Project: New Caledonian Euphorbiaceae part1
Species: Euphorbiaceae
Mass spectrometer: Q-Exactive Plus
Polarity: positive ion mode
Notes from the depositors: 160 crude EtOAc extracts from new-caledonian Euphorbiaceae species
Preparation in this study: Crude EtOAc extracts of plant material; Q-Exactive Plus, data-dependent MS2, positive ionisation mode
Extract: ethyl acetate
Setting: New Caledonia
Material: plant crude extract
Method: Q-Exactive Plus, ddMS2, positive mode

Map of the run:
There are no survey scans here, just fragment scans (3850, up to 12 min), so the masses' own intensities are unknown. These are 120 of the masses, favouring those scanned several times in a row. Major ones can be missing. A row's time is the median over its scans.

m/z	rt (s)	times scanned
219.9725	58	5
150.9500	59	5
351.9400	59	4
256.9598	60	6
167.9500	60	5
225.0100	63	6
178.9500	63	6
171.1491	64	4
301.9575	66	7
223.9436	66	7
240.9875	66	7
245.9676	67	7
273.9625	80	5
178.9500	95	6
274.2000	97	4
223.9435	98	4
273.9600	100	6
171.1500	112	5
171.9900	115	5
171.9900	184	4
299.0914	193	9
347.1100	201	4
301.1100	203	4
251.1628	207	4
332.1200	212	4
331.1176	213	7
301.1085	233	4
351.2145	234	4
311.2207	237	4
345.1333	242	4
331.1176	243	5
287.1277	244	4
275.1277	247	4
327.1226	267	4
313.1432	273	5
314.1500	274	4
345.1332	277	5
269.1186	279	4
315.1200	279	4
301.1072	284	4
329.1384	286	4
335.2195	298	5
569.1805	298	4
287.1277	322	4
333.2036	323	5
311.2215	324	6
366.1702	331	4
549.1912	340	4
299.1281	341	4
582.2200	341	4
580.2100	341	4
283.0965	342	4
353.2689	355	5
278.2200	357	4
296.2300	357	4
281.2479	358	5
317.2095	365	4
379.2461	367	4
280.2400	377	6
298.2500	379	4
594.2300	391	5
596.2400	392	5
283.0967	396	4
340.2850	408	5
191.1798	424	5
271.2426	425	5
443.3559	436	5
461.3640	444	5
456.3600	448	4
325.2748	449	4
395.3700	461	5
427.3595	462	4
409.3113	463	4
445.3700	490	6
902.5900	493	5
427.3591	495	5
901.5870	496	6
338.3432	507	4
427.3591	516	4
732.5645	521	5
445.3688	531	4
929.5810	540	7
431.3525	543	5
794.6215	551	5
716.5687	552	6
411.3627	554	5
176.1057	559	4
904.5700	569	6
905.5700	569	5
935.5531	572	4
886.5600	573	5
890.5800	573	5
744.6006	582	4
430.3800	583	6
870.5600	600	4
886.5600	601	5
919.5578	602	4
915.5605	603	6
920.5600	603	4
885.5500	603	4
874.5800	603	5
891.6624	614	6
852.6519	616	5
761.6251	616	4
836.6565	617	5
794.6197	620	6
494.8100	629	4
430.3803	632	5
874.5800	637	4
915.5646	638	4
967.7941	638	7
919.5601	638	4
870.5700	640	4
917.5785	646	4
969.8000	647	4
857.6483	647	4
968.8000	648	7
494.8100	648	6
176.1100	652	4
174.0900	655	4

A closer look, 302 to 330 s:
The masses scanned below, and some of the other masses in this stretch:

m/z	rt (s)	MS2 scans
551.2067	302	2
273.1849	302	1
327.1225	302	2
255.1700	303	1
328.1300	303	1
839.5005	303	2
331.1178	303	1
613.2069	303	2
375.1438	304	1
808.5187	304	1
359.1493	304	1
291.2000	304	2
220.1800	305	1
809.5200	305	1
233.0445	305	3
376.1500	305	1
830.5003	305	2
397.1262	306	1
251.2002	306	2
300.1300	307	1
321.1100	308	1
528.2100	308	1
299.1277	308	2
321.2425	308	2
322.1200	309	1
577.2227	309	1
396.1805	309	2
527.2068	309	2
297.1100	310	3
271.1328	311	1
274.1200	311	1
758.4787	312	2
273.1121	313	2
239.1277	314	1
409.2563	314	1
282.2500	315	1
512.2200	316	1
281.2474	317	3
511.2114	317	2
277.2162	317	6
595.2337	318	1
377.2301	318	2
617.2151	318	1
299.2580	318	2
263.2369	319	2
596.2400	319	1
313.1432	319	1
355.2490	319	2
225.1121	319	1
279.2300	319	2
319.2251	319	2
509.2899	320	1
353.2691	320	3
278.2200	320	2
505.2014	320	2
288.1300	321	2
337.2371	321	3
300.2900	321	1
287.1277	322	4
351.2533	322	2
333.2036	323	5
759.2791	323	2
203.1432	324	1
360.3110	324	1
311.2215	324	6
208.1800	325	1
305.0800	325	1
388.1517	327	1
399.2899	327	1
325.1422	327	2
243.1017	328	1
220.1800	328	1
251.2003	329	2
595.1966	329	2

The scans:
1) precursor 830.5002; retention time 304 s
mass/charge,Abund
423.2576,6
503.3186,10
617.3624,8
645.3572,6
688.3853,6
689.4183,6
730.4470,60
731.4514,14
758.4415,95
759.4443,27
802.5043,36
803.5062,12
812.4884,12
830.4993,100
Losses: CO (carbon monoxide) to 802.5043. Tentative: Comptonellin G (C40H69N7O10, [M+Na]+), C=CC(C)CC1NC(=O)C(CC(C)C(C)OC=O)N(C)C(=O)C(C)N(C)C(=O)C(C(C)CC)NC(=O)C(C(O)C(C)C)NC(=O)C(C)N(C)C(=O)C(C)N(C)C1=O, or a close isomer.

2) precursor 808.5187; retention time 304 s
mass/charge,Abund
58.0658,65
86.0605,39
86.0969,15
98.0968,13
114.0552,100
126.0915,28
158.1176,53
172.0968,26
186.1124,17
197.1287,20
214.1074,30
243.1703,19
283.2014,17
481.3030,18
Appears at about the same time as scan 1, and together they fit one molecule, C40H69N7O10, as [M+Na]+ there and [M+H]+ here. Assigned product ions: 158.1176 C8H16NO2+, 114.0552 C5H8NO2+. Level 3: C40H69N7O10 | [M+H]+ | Comptonellin G or isomer | C=CC(C)CC1NC(=O)C(CC(C)C(C)OC=O)N(C)C(=O)C(C)N(C)C(=O)C(C(C)CC)NC(=O)C(C(O)C(C)C)NC(=O)C(C)N(C)C(=O)C(C)N(C)C1=O

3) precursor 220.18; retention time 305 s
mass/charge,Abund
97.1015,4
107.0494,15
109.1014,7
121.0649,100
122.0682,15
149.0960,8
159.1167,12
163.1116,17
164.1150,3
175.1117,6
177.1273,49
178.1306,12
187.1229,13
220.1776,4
Fragments with one fitting formula: 159.1167 C12H15+, 109.1014 C8H13+. Formula: undetermined. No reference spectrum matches.

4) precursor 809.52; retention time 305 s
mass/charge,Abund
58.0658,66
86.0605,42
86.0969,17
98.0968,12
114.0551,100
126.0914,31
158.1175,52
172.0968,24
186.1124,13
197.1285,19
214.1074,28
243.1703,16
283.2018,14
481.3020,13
[M+H]+ of C40H69N7O10; a weak lead is Comptonellin G, C=CC(C)CC1NC(=O)C(CC(C)C(C)OC=O)N(C)C(=O)C(C)N(C)C(=O)C(C(C)CC)NC(=O)C(C(O)C(C)C)NC(=O)C(C)N(C)C(=O)C(C)N(C)C1=O or something close to it. What was isolated is the M+1 isotope of that ion.

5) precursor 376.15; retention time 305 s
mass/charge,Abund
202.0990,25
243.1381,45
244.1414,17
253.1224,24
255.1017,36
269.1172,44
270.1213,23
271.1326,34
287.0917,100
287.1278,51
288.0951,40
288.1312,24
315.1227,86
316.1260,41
Formula: undetermined. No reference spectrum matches.

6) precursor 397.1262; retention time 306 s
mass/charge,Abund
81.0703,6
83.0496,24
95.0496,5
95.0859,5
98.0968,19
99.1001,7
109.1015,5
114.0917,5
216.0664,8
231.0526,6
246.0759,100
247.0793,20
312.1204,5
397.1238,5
Fragments with one fitting formula: 98.0968 C6H12N+, 95.0859 C7H11+, 83.0496 C5H7O+, 81.0703 C6H9+. Formula: undetermined. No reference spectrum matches.

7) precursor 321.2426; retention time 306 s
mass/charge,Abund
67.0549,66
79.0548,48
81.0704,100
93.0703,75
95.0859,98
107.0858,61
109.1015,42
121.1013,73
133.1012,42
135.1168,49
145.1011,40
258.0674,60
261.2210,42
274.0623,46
Formula C20H32O3, ion [M+H]+. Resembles 5-(1,2,4a,5-tetramethyl-7-oxo-3,4,8,8a-tetrahydro-2H-naphthalen-1-yl)-3-methylpentanoic acid (CC1=CC(=O)CC2C1(C)CCC(C)C2(C)CCC(C)CC(=O)O) but not peak for peak; possibly an isomer. Compound class: Prenol lipids.

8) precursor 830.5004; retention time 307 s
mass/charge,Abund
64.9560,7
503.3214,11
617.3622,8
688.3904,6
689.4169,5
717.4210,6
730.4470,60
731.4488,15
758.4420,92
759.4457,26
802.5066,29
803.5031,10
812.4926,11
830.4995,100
Level 3: C40H69N7O10 | [M+Na]+ | Comptonellin G or isomer | C=CC(C)CC1NC(=O)C(CC(C)C(C)OC=O)N(C)C(=O)C(C)N(C)C(=O)C(C(C)CC)NC(=O)C(C(O)C(C)C)NC(=O)C(C)N(C)C(=O)C(C)N(C)C1=O

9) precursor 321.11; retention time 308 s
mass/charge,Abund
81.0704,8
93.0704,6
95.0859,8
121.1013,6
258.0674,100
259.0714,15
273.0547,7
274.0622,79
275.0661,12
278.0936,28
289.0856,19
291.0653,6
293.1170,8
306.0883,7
Fragments with one fitting formula: 121.1013 C9H13+, 95.0859 C7H11+, 93.0704 C7H9+, 81.0704 C6H9+. Formula: undetermined. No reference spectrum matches.

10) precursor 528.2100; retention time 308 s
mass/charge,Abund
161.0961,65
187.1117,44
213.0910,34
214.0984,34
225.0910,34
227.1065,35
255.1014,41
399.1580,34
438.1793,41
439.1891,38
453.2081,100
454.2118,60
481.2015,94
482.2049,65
Likely formula C32H30O7 ([M+H]+, ion C32H31O7+). What was isolated is the M+1 isotope of that ion.

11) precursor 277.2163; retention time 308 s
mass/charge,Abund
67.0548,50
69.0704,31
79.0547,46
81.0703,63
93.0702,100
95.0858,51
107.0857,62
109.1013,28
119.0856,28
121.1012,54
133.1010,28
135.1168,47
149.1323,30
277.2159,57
C18H28O2, seen as [M+H]+: FA 18:4.

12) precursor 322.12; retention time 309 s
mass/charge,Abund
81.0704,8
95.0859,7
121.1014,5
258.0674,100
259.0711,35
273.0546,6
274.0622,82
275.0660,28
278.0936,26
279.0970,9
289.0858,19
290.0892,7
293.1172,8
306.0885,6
Fragments with one fitting formula: 121.1014 C9H13+, 95.0859 C7H11+, 81.0704 C6H9+. Formula: undetermined. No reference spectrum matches.

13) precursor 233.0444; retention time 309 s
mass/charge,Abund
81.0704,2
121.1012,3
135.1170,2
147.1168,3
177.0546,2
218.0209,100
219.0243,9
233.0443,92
Formula: undetermined. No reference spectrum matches.

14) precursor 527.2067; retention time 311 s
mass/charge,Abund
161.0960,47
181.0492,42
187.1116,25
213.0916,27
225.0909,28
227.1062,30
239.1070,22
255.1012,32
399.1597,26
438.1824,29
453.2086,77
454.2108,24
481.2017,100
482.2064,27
Formula: undetermined. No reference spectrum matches.

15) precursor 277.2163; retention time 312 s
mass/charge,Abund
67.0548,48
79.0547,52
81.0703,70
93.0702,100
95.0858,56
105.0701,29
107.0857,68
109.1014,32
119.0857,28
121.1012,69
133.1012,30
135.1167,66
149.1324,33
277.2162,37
Assigned ions: 135.1167 C10H15+, 121.1012 C9H13+, 107.0857 C8H11+, 95.0858 C7H11+, 93.0702 C7H9+, 81.0703 C6H9+. [M+H]+ of FA 18:4, C18H28O2; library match, given at the level the spectrum supports.

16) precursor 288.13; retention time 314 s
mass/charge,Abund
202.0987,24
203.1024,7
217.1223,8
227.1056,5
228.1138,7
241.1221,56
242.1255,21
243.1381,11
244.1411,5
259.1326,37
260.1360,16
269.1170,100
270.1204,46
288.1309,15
Probably not a sample metabolite as such: calcium adduct ion, CaC12H26NO2S+.

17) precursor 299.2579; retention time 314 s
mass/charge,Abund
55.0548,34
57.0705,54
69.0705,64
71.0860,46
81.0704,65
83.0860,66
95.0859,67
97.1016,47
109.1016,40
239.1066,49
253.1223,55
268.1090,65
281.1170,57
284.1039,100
Fragments with one fitting formula: 95.0859 C7H11+, 83.0860 C6H11+, 81.0704 C6H9+, 69.0705 C5H9+, 57.0705 C4H9+. Formula: undetermined. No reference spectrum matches.

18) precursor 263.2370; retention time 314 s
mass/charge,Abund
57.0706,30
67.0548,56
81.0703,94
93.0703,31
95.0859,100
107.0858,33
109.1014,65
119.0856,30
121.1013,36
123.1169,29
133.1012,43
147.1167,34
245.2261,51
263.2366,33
C18H30O, seen as [M+H]+. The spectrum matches 2,4,6-Tri-tert-butylphenol, c1(C(C)(C)C)cc(C(C)(C)C)cc(C(C)(C)C)c1O (MSI level 2).

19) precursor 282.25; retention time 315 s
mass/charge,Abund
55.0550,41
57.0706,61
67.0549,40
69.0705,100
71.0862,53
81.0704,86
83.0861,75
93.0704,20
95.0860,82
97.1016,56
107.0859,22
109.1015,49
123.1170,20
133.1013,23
Fragments with one fitting formula: 81.0704 C6H9+, 71.0862 C5H11+, 69.0705 C5H9+, 57.0706 C4H9+, 55.0550 C4H7+. Formula: undetermined. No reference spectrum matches.

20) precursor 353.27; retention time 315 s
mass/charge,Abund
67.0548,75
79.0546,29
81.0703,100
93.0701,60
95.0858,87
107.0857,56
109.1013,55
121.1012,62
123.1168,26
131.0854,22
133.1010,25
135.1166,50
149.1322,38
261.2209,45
[M+H]+ of MG 18:3, C21H36O4; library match, given at the level the spectrum supports. Class: monoacylglycerol.

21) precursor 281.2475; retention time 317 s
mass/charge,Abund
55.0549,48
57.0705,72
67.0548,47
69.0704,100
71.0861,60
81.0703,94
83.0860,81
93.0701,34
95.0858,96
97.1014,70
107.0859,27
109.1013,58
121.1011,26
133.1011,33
Peaks explained: 95.0858 C7H11+, 81.0703 C6H9+, 69.0704 C5H9+. FA 18:2, C18H32O2, [M+H]+ (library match).

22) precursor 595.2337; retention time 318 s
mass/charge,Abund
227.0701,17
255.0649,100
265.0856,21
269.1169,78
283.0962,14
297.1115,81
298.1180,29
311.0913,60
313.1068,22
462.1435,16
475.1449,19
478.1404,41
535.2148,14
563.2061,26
Formula: undetermined. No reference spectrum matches.

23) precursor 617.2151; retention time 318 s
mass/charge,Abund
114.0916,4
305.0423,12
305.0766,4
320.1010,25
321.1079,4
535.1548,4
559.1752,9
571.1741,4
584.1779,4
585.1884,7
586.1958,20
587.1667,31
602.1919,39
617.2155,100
Formula: undetermined. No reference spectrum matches.

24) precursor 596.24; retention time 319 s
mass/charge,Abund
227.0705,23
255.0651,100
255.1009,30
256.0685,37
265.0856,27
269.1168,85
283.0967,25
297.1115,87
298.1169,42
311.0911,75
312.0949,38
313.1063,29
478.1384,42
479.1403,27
Tentative composition C36H35O8+. What was isolated is the M+1 isotope of that ion.

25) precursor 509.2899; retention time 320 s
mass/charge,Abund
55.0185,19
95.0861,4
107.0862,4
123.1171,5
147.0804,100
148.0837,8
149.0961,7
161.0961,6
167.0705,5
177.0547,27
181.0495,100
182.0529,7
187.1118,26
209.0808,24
Fragments with one fitting formula: 55.0185 C3H3O+. Formula: undetermined. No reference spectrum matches.

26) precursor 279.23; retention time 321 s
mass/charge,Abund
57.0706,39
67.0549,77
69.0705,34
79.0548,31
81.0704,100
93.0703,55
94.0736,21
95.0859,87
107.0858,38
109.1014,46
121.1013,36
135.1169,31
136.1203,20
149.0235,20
Fragments: 109.1014 C8H13+, 95.0859 C7H11+, 93.0703 C7H9+, 81.0704 C6H9+, 67.0549 C5H7+, 57.0706 C4H9+. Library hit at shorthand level: FA 18:3 | C18H30O2 | [M+H]+. Class: fatty acid.

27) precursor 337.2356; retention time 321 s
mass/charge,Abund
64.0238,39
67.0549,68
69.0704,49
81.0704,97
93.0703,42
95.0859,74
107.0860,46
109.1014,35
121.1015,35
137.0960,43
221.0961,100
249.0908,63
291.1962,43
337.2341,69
Fragments with one fitting formula: 107.0860 C8H11+, 95.0859 C7H11+, 81.0704 C6H9+, 69.0704 C5H9+, 67.0549 C5H7+. Formula: undetermined. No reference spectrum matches.

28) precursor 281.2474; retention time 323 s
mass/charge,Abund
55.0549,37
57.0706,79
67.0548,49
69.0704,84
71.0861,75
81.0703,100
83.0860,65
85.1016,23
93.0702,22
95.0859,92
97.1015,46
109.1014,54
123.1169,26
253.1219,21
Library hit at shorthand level: FA 18:2 | C18H32O2 | [M+H]+. Belongs to fatty acid.

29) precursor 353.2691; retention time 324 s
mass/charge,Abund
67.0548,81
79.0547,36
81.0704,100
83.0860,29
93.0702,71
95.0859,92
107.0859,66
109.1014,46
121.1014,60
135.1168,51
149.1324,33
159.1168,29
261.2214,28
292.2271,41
Lipid MG 18:3 (C21H36O4, [M+H]+), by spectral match. Belongs to monoacylglycerol.

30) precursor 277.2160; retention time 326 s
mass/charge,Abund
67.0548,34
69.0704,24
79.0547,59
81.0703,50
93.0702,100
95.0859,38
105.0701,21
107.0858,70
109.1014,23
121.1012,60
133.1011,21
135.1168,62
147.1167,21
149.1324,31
Assigned product ions: 135.1168 C10H15+, 121.1012 C9H13+, 107.0858 C8H11+, 93.0702 C7H9+. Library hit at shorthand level: FA 18:3;O | C18H30O3 | [M+H-H2O]+.

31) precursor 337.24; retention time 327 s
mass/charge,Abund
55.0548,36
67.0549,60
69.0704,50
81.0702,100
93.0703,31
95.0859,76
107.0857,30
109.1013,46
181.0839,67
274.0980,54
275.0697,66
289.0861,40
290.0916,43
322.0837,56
Fragments with one fitting formula: 109.1013 C8H13+, 95.0859 C7H11+, 81.0702 C6H9+, 69.0704 C5H9+, 67.0549 C5H7+. Formula: undetermined. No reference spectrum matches.

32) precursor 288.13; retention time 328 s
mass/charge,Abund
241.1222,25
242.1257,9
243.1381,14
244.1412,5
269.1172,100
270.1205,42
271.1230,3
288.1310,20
Tentative composition C17H19O4+. What was isolated is the M+1 isotope of that ion.

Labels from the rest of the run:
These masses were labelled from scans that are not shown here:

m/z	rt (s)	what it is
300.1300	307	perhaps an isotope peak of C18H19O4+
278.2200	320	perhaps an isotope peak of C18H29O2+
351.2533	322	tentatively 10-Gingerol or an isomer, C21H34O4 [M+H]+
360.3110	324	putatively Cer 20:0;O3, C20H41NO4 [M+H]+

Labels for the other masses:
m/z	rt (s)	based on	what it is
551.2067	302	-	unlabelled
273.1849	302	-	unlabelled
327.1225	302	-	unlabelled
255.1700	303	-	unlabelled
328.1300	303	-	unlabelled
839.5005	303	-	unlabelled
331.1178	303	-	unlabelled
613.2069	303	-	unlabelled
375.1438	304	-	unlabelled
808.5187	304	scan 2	tentatively Comptonellin G or an isomer, C40H69N7O10 [M+H]+
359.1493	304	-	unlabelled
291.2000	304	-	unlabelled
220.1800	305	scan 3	unlabelled
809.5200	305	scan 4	perhaps an isotope peak of C40H70N7O10+
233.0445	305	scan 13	unlabelled
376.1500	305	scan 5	unlabelled
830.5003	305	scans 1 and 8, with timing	probably [M+Na]+ of the molecule that gives 808.5187 (tentatively Comptonellin G or an isomer)
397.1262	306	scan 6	unlabelled
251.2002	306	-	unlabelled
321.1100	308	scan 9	unlabelled
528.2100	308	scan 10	perhaps an isotope peak of C32H31O7+
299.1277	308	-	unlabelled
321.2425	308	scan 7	tentatively 5-(1,2,4a,5-tetramethyl-7-oxo-3,4,8,8a-tetrahydro-2H-naphthalen-1-yl)-3-methylpentanoic acid or an isomer, C20H32O3 [M+H]+
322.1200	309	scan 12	unlabelled
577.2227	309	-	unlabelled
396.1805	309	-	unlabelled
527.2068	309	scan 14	unlabelled
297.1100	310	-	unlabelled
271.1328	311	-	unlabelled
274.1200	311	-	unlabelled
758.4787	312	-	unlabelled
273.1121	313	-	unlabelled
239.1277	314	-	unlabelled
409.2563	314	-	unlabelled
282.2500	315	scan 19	unlabelled
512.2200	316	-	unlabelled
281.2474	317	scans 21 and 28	putatively FA 18:2, C18H32O2 [M+H]+
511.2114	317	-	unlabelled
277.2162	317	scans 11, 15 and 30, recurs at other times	putatively FA 18:4, C18H28O2 [M+H]+ (perhaps background, or a peak's tail)
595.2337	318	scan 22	unlabelled
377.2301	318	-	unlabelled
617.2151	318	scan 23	unlabelled
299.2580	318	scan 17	unlabelled
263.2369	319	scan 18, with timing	putatively 2,4,6-Tri-tert-butylphenol, C18H30O [M+H]+, usually a lab contaminant, though it may just be [M+H-H2O]+ of the molecule that gives 281.2474 (putatively FA 18:2)
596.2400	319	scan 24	perhaps an isotope peak of C36H35O8+
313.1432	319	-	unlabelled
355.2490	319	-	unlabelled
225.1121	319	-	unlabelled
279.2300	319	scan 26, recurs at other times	putatively FA 18:3, C18H30O2 [M+H]+ (perhaps background, or a peak's tail)
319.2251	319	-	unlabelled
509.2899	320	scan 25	unlabelled
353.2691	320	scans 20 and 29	putatively MG 18:3, C21H36O4 [M+H]+
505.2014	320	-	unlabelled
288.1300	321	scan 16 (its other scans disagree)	probably a calcium adduct ion
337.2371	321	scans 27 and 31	unlabelled
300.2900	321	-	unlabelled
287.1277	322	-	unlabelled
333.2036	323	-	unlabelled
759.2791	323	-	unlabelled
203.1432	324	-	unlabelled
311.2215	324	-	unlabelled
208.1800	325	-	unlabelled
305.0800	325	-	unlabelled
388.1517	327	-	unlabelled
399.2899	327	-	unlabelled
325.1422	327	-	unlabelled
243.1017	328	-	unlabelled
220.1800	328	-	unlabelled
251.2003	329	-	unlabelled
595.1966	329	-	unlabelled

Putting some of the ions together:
- At 304 s, 2 masses probably come from one molecule, tentatively Comptonellin G or an isomer (C40H69N7O10): 808.5187 [M+H]+ and 830.5003 [M+Na]+.